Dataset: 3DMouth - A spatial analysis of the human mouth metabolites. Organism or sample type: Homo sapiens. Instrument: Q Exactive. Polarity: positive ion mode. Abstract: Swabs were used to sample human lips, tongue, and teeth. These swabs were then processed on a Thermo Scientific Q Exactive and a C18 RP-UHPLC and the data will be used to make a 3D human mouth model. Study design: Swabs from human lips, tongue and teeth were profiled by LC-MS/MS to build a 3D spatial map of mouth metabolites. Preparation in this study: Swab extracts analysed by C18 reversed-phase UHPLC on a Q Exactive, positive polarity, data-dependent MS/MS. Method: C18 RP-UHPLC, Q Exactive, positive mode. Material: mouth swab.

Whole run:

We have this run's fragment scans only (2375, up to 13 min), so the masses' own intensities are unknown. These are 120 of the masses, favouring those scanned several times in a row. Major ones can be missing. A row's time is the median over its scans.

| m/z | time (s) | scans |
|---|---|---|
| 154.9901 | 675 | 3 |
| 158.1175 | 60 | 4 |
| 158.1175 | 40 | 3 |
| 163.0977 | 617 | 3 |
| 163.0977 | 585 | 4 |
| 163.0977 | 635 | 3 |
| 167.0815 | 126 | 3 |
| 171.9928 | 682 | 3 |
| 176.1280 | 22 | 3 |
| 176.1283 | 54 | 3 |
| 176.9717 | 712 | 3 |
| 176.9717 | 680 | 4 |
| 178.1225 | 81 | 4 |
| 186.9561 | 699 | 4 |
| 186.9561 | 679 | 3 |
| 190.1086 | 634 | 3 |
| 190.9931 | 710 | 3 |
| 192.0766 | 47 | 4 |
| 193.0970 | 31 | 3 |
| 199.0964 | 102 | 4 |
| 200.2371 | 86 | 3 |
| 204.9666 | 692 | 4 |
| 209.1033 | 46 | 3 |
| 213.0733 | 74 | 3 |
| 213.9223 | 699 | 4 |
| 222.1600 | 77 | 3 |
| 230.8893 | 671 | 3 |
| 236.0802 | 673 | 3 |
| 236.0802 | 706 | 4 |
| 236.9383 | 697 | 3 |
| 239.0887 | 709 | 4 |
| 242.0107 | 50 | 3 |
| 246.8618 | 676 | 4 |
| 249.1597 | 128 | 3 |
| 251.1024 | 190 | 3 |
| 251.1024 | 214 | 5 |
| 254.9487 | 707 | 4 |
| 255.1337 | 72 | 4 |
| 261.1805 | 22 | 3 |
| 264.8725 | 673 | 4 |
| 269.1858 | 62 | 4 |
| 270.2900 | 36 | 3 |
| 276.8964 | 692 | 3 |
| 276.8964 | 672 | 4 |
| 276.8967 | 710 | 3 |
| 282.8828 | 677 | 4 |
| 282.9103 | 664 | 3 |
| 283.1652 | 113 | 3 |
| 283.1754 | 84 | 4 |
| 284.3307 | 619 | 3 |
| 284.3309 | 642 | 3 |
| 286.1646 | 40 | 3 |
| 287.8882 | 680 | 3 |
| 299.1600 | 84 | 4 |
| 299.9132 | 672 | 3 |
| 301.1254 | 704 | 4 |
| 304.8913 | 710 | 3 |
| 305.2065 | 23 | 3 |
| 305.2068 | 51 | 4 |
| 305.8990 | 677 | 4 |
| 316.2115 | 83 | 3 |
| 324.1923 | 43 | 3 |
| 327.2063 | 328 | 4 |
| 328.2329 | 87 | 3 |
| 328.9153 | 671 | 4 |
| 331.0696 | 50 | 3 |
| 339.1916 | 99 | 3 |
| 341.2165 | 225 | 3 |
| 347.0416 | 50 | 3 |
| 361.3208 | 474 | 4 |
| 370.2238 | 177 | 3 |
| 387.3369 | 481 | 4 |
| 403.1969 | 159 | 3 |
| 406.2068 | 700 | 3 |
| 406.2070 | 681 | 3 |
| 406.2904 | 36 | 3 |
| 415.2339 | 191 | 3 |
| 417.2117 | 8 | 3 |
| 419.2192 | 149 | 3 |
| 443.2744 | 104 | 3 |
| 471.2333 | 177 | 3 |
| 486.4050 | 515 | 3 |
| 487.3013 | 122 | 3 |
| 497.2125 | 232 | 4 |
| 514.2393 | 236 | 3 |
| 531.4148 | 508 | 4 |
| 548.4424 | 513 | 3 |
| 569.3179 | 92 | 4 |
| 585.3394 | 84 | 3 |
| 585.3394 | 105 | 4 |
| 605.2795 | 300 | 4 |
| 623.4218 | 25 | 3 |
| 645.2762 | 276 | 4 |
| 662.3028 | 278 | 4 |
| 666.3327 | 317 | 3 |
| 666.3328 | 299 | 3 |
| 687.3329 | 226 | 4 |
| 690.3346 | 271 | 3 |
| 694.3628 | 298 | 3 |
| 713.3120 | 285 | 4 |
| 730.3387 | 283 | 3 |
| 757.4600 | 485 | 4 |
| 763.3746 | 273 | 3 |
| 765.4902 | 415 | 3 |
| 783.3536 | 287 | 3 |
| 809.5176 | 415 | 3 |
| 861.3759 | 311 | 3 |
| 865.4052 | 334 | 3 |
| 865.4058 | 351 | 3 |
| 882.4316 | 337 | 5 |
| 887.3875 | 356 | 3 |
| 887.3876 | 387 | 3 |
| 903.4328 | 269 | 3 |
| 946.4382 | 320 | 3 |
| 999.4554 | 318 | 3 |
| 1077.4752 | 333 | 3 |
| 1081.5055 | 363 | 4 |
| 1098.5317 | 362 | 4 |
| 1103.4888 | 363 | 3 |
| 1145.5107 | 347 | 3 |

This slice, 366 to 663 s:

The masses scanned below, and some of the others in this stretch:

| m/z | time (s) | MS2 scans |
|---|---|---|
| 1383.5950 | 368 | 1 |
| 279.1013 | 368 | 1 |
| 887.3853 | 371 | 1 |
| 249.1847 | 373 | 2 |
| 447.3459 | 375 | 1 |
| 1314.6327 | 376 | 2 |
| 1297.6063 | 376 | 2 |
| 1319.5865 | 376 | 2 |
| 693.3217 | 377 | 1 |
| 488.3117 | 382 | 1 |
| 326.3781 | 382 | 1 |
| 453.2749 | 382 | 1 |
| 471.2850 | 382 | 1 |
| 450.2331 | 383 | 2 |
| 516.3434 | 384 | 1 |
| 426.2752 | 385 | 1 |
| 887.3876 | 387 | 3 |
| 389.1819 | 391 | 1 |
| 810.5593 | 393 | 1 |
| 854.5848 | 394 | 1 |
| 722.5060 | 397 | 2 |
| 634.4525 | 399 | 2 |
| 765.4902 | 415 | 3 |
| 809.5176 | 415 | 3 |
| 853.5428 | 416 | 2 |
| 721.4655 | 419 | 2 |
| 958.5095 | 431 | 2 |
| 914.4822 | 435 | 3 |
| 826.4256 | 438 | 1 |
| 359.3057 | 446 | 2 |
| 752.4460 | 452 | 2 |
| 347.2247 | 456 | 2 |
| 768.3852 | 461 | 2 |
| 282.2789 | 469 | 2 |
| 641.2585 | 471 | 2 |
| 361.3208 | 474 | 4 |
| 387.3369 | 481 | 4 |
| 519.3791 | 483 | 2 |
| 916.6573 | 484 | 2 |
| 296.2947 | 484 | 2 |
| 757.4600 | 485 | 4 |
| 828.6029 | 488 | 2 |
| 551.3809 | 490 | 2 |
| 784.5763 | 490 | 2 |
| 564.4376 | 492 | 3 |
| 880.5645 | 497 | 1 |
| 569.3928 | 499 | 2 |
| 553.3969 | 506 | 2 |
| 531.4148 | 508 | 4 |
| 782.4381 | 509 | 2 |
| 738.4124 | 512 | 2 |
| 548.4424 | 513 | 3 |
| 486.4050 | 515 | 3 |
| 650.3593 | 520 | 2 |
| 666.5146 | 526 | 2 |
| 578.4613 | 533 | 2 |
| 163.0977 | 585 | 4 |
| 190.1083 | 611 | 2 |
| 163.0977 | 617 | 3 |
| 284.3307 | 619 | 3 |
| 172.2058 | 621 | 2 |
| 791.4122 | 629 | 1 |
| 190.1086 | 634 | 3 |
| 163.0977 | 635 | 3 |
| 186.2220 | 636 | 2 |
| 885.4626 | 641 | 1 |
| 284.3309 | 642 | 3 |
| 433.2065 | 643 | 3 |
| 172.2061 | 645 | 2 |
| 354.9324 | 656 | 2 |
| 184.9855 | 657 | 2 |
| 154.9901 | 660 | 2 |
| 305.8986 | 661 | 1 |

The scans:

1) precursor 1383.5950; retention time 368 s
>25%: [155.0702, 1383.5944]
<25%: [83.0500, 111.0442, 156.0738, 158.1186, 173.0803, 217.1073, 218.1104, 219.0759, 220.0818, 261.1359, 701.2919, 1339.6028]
Small ions: 158.1186 C8H16NO2+, 83.0500 C5H7O+.

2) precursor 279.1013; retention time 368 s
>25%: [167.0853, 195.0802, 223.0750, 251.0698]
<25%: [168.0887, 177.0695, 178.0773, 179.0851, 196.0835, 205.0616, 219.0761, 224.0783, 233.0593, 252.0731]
Precursor loses C2H4 to 251.0698, C2H6O to 233.0593. Best ion formula, uncertain: C18H15O3+. A better scan would help confirm this.

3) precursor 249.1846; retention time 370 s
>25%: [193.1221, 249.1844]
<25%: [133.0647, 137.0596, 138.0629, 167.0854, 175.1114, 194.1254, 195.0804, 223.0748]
Precursor loses C4H8 to 193.1221. [M+H]+ of C16H24O2, probably 3',5'-Bis(tert-butyl)-4'-hydroxyacetophenone, CC(=O)c1cc(C(C)(C)C)c(O)c(C(C)(C)C)c1.
Ranked candidates for C16H24O2 [M+H]+: 0.86 3',5'-Bis(tert-butyl)-4'-hydroxyacetophenone, CC(=O)c1cc(C(C)(C)C)c(O)c(C(C)(C)C)c1; 0.04 1-(3,5-dibutyl-4-hydroxyphenyl)ethanone, CCCCc1cc(C(C)=O)cc(CCCC)c1O; 0.10 none of these

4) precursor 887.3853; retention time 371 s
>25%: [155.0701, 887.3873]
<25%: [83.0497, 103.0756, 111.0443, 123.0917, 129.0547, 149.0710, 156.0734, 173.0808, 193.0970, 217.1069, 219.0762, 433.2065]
Small ions: 123.0917 C7H11N2+, 83.0497 C5H7O+.

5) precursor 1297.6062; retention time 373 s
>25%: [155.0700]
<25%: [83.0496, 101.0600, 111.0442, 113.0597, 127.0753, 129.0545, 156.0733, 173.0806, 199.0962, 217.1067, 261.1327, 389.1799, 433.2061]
Ion C60H97O30+, likely [2M+H]+ of C30H48O15; structure open. Another ion of the same compound would help confirm this.

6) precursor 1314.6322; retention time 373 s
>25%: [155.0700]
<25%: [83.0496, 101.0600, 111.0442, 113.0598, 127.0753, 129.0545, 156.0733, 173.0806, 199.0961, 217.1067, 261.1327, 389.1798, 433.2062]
Comes out with scan 5, and together they fit one molecule, C30H48O15, as [2M+H]+ there and [2M+NH4]+ here. That would make the ion C60H100NO30+.

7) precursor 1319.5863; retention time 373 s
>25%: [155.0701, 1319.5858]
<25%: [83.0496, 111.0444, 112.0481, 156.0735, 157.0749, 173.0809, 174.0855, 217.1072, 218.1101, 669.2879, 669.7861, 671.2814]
Appears at about the same time as scan 5, and the two masses fit one molecule, C30H48O15, as [2M+H]+ there and [2M+Na]+ here. The ion is then C60H96NaO30+.

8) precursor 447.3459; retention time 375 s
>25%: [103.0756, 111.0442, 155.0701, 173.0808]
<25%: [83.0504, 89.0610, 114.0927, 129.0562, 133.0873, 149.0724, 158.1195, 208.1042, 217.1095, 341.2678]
Best ion formula, uncertain: C28H47O4+. A better scan would help confirm this.

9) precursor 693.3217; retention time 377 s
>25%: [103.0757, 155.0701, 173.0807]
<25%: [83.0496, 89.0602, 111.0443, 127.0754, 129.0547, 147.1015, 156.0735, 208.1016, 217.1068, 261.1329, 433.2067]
Small ions: 89.0602 C4H9O2+, 83.0496 C5H7O+.

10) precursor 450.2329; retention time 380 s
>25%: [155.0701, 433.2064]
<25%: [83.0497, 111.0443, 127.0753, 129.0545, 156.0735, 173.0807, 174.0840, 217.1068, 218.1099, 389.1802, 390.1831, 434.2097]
Precursor loses NH3 to 433.2064. [M+NH4]+ of C20H32O10, probably 1,4,7,14,17,20-hexaoxacyclohexacosane-8,13,21,26-tetrone, O=C1CCCCC(=O)OCCOCCOC(=O)CCCCC(=O)OCCOCCO1. Class: Carboxylic acids and derivatives.
Ranked candidates for C20H32O10 [M+NH4]+: 0.74 1,4,7,14,17,20-hexaoxacyclohexacosane-8,13,21,26-tetrone, O=C1CCCCC(=O)OCCOCCOC(=O)CCCCC(=O)OCCOCCO1; 0.26 none of these

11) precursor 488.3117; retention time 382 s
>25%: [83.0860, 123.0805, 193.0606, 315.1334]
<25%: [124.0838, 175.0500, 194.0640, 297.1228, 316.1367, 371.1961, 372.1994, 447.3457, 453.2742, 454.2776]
Precursor loses H2O + NH3 to 453.2742. Ion C27H42N3O5+, likely [M+NH4]+ of C27H38N2O5; structure open.

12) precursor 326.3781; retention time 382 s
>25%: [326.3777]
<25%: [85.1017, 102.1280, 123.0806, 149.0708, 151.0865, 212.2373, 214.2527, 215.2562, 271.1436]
Best ion formula, uncertain: C22H48N+.

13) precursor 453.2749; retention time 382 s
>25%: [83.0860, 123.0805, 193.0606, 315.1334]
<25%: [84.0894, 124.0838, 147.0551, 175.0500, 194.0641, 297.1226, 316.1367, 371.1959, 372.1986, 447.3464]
Elutes with scan 11, and together they fit one molecule, C27H38N2O5, as [M+NH4]+ there and [M+H-H2O]+ here. So this ion is probably C27H37N2O4+.

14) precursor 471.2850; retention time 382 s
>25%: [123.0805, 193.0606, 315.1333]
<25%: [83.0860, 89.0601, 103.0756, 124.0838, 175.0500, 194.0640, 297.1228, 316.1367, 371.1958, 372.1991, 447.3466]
Appears at about the same time as scan 11, and together they fit one molecule, C27H38N2O5, as [M+NH4]+ there and [M+H]+ here. The ion is then C27H39N2O5+.

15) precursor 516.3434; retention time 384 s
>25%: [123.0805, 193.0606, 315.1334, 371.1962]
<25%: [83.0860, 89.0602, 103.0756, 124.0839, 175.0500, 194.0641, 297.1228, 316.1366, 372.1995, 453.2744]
Small ions: 89.0602 C4H9O2+, 83.0860 C6H11+.

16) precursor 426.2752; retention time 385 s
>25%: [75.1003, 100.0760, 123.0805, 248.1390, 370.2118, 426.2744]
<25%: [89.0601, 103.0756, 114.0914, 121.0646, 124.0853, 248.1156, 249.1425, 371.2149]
Precursor loses C4H8 to 370.2118. Best ion formula, uncertain: C25H36N3O3+. A better scan would help confirm this.

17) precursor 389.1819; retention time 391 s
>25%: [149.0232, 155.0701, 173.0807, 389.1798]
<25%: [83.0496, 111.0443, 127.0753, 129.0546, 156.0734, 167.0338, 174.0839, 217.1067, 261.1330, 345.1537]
Tentatively 1,4,7,14,17-pentaoxacyclotricosane-8,13,18,23-tetrone, O=C1CCCCC(=O)OCCOC(=O)CCCCC(=O)OCCOCCO1 (C18H28O9, [M+H]+).
Ranked candidates for C18H28O9 [M+H]+: 0.65 1,4,7,14,17-pentaoxacyclotricosane-8,13,18,23-tetrone, O=C1CCCCC(=O)OCCOC(=O)CCCCC(=O)OCCOCCO1; 0.35 none of these

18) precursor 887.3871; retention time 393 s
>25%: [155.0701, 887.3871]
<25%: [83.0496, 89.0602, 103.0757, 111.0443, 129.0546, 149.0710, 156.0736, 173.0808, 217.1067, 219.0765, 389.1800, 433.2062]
Ion C40H64NaO20+, likely [M+Na]+ of C40H64O20; structure open. Another ion of the same compound would help confirm this.

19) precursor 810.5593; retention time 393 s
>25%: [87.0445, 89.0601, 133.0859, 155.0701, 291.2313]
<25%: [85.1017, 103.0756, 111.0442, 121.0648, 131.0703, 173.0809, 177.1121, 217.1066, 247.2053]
[M+NH4]+ of C41H76O14; a weak lead is CCCCCCCCCc1ccc(OCCOCCOCCOCCOCCOCCOCCOCCOCCOCCOCCOCCOCCO)cc1 or something close to it.
Ranked candidates for C41H76O14 [M+NH4]+: 0.10 CCCCCCCCCc1ccc(OCCOCCOCCOCCOCCOCCOCCOCCOCCOCCOCCOCCOCCO)cc1; 0.03 CCCCCCC(C)(C)c1ccc(OCCOCCOCCOCCOCCOCCOCCOCCOCCOCCOCCOCCOCCO)cc1; 0.87 none of these

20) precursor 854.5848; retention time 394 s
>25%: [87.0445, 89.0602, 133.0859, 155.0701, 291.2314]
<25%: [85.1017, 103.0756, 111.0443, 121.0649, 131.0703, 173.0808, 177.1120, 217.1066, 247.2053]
[M+NH4]+ of C43H80O15; a weak lead is CCCCCCCCCc1ccc(OCCOCCOCCOCCOCCOCCOCCOCCOCCOCCOCCOCCOCCOCCO)cc1 or something close to it.

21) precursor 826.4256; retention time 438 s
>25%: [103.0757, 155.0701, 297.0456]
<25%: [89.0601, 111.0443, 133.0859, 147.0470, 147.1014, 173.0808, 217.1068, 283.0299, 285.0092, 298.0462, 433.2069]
Small ions: 89.0601 C4H9O2+. Possible markers: 89.0601 (polyethylene glycol unit).

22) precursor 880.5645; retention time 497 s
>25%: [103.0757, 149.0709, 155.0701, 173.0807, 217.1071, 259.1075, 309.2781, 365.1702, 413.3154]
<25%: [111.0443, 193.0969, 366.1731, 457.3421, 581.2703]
No confident match or formula.

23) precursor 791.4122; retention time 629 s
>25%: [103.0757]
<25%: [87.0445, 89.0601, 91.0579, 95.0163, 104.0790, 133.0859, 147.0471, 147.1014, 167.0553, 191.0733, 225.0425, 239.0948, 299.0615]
Small ions: 89.0601 C4H9O2+, 87.0445 C4H7O2+.

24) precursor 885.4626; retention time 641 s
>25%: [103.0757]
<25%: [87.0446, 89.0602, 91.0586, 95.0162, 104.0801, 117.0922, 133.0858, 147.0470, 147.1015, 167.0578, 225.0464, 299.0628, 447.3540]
Small ions: 89.0602 C4H9O2+, 87.0446 C4H7O2+.

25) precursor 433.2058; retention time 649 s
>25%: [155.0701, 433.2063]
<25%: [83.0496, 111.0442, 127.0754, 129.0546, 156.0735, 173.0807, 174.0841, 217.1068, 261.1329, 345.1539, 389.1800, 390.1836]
Tentatively 1,4,7,14,17,20-hexaoxacyclohexacosane-8,13,21,26-tetrone, O=C1CCCCC(=O)OCCOCCOC(=O)CCCCC(=O)OCCOCCO1 (C20H32O10, [M+H]+). Class: Carboxylic acids and derivatives.
Ranked candidates for C20H32O10 [M+H]+: 0.67 1,4,7,14,17,20-hexaoxacyclohexacosane-8,13,21,26-tetrone, O=C1CCCCC(=O)OCCOCCOC(=O)CCCCC(=O)OCCOCCO1; 0.33 none of these

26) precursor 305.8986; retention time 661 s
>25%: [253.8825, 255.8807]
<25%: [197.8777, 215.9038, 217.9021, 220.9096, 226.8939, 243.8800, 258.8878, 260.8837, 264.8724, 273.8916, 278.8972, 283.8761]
Likely inorganic or metal-containing ion.

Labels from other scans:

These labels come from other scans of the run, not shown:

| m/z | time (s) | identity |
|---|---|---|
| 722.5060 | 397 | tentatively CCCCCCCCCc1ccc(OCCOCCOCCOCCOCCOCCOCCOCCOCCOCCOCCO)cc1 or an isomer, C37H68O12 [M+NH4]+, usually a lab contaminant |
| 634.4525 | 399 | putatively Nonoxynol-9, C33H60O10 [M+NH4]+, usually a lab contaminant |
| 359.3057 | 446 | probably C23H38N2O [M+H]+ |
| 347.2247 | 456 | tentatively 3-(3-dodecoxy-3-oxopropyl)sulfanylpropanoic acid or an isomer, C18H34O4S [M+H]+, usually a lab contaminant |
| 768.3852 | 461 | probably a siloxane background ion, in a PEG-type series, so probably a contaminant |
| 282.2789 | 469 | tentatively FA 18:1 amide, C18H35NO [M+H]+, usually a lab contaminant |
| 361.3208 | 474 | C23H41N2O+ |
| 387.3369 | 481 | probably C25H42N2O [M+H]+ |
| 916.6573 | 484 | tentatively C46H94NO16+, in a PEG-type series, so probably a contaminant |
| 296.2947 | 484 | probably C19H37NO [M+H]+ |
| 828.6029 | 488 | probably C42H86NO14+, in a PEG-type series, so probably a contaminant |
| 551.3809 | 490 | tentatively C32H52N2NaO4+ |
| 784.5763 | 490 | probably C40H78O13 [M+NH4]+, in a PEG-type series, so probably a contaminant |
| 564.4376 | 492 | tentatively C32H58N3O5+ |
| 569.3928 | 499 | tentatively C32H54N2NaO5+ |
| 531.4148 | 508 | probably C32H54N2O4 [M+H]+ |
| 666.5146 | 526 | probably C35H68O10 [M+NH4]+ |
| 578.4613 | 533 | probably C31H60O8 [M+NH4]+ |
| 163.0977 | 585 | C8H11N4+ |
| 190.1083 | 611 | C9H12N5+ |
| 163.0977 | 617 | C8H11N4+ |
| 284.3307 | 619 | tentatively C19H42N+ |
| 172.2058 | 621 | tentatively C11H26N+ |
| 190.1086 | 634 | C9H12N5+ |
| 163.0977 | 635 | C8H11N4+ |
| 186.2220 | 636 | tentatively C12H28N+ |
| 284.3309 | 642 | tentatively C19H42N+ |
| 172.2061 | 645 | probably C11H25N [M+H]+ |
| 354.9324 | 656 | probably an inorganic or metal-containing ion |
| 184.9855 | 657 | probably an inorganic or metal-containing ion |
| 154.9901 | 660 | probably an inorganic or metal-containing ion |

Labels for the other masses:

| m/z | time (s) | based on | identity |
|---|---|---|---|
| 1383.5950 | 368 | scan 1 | unknown |
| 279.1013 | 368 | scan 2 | tentatively C18H15O3+ |
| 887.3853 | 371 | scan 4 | unknown |
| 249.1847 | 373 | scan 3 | likely 3',5'-Bis(tert-butyl)-4'-hydroxyacetophenone, C16H24O2 [M+H]+, usually a lab contaminant |
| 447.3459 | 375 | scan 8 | tentatively C28H47O4+ |
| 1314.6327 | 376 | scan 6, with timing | probably [2M+NH4]+ of the molecule that gives 1297.6063 (C30H48O15) |
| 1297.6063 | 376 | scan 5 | probably C30H48O15 [2M+H]+ |
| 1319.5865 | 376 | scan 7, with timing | probably [2M+Na]+ of the molecule that gives 1297.6063 (C30H48O15) |
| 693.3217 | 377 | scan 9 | unknown |
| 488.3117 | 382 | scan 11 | probably C27H38N2O5 [M+NH4]+ |
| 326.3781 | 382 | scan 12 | tentatively C22H48N+ |
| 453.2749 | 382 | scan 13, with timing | probably [M+H-H2O]+ of the molecule that gives 488.3117 (C27H38N2O5) |
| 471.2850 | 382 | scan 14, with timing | probably [M+H]+ of the molecule that gives 488.3117 (C27H38N2O5) |
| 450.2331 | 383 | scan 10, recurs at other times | likely 1,4,7,14,17,20-hexaoxacyclohexacosane-8,13,21,26-tetrone, C20H32O10 [M+NH4]+, usually a lab contaminant (perhaps background, or a peak's tail) |
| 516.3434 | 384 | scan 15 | unknown |
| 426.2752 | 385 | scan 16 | tentatively C25H36N3O3+ |
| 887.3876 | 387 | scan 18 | probably C40H64O20 [M+Na]+ |
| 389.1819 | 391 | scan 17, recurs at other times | tentatively 1,4,7,14,17-pentaoxacyclotricosane-8,13,18,23-tetrone, C18H28O9 [M+H]+, usually a lab contaminant (perhaps background, or a peak's tail) |
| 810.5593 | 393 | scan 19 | tentatively CCCCCCCCCc1ccc(OCCOCCOCCOCCOCCOCCOCCOCCOCCOCCOCCOCCOCCO)cc1 or an isomer, C41H76O14 [M+NH4]+, usually a lab contaminant |
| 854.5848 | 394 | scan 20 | tentatively CCCCCCCCCc1ccc(OCCOCCOCCOCCOCCOCCOCCOCCOCCOCCOCCOCCOCCOCCO)cc1 or an isomer, C43H80O15 [M+NH4]+, usually a lab contaminant |
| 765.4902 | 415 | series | likely a PEG-type polymer or detergent, one of a series 44.026 Da apart in neutral mass |
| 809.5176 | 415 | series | likely a PEG-type polymer or detergent, one of a series 44.026 Da apart in neutral mass |
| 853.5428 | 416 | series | likely a PEG-type polymer or detergent, one of a series 44.026 Da apart in neutral mass |
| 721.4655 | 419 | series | likely a PEG-type polymer or detergent, one of a series 44.026 Da apart in neutral mass |
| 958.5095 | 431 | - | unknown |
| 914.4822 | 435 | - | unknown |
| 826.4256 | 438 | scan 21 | unknown |
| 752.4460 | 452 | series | likely a PEG-type polymer or detergent, one of a series 44.026 Da apart in neutral mass |
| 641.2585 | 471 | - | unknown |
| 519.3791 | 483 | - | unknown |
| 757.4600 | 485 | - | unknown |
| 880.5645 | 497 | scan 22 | unknown |
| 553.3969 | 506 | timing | probably [M+Na]+ of the molecule that gives 531.4148 (C32H54N2O4) |
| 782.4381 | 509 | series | likely a PEG-type polymer or detergent, one of a series 44.026 Da apart in neutral mass |
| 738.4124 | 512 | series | likely a PEG-type polymer or detergent, one of a series 44.026 Da apart in neutral mass |
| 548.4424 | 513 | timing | probably [M+NH4]+ of the molecule that gives 531.4148 (C32H54N2O4) |
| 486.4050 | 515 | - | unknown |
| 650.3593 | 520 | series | likely a PEG-type polymer or detergent, one of a series 44.026 Da apart in neutral mass |
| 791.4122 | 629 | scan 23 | unknown |
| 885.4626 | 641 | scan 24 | unknown |
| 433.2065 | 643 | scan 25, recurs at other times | tentatively 1,4,7,14,17,20-hexaoxacyclohexacosane-8,13,21,26-tetrone, C20H32O10 [M+H]+, usually a lab contaminant (perhaps background, or a peak's tail) |
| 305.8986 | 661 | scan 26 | probably an inorganic or metal-containing ion |

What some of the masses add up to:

- At 376 s, 3 masses probably come from one molecule, C30H48O15: 1297.6063 [2M+H]+, 1319.5865 [2M+Na]+ and 1314.6327 [2M+NH4]+.
- At 382 s, 3 masses probably come from one molecule, C27H38N2O5: 488.3117 [M+NH4]+, 471.2850 [M+H]+ and 453.2749 [M+H-H2O]+.
- At 508 s, 3 masses probably come from one molecule, C32H54N2O4: 531.4148 [M+H]+, 553.3969 [M+Na]+ and 548.4424 [M+NH4]+.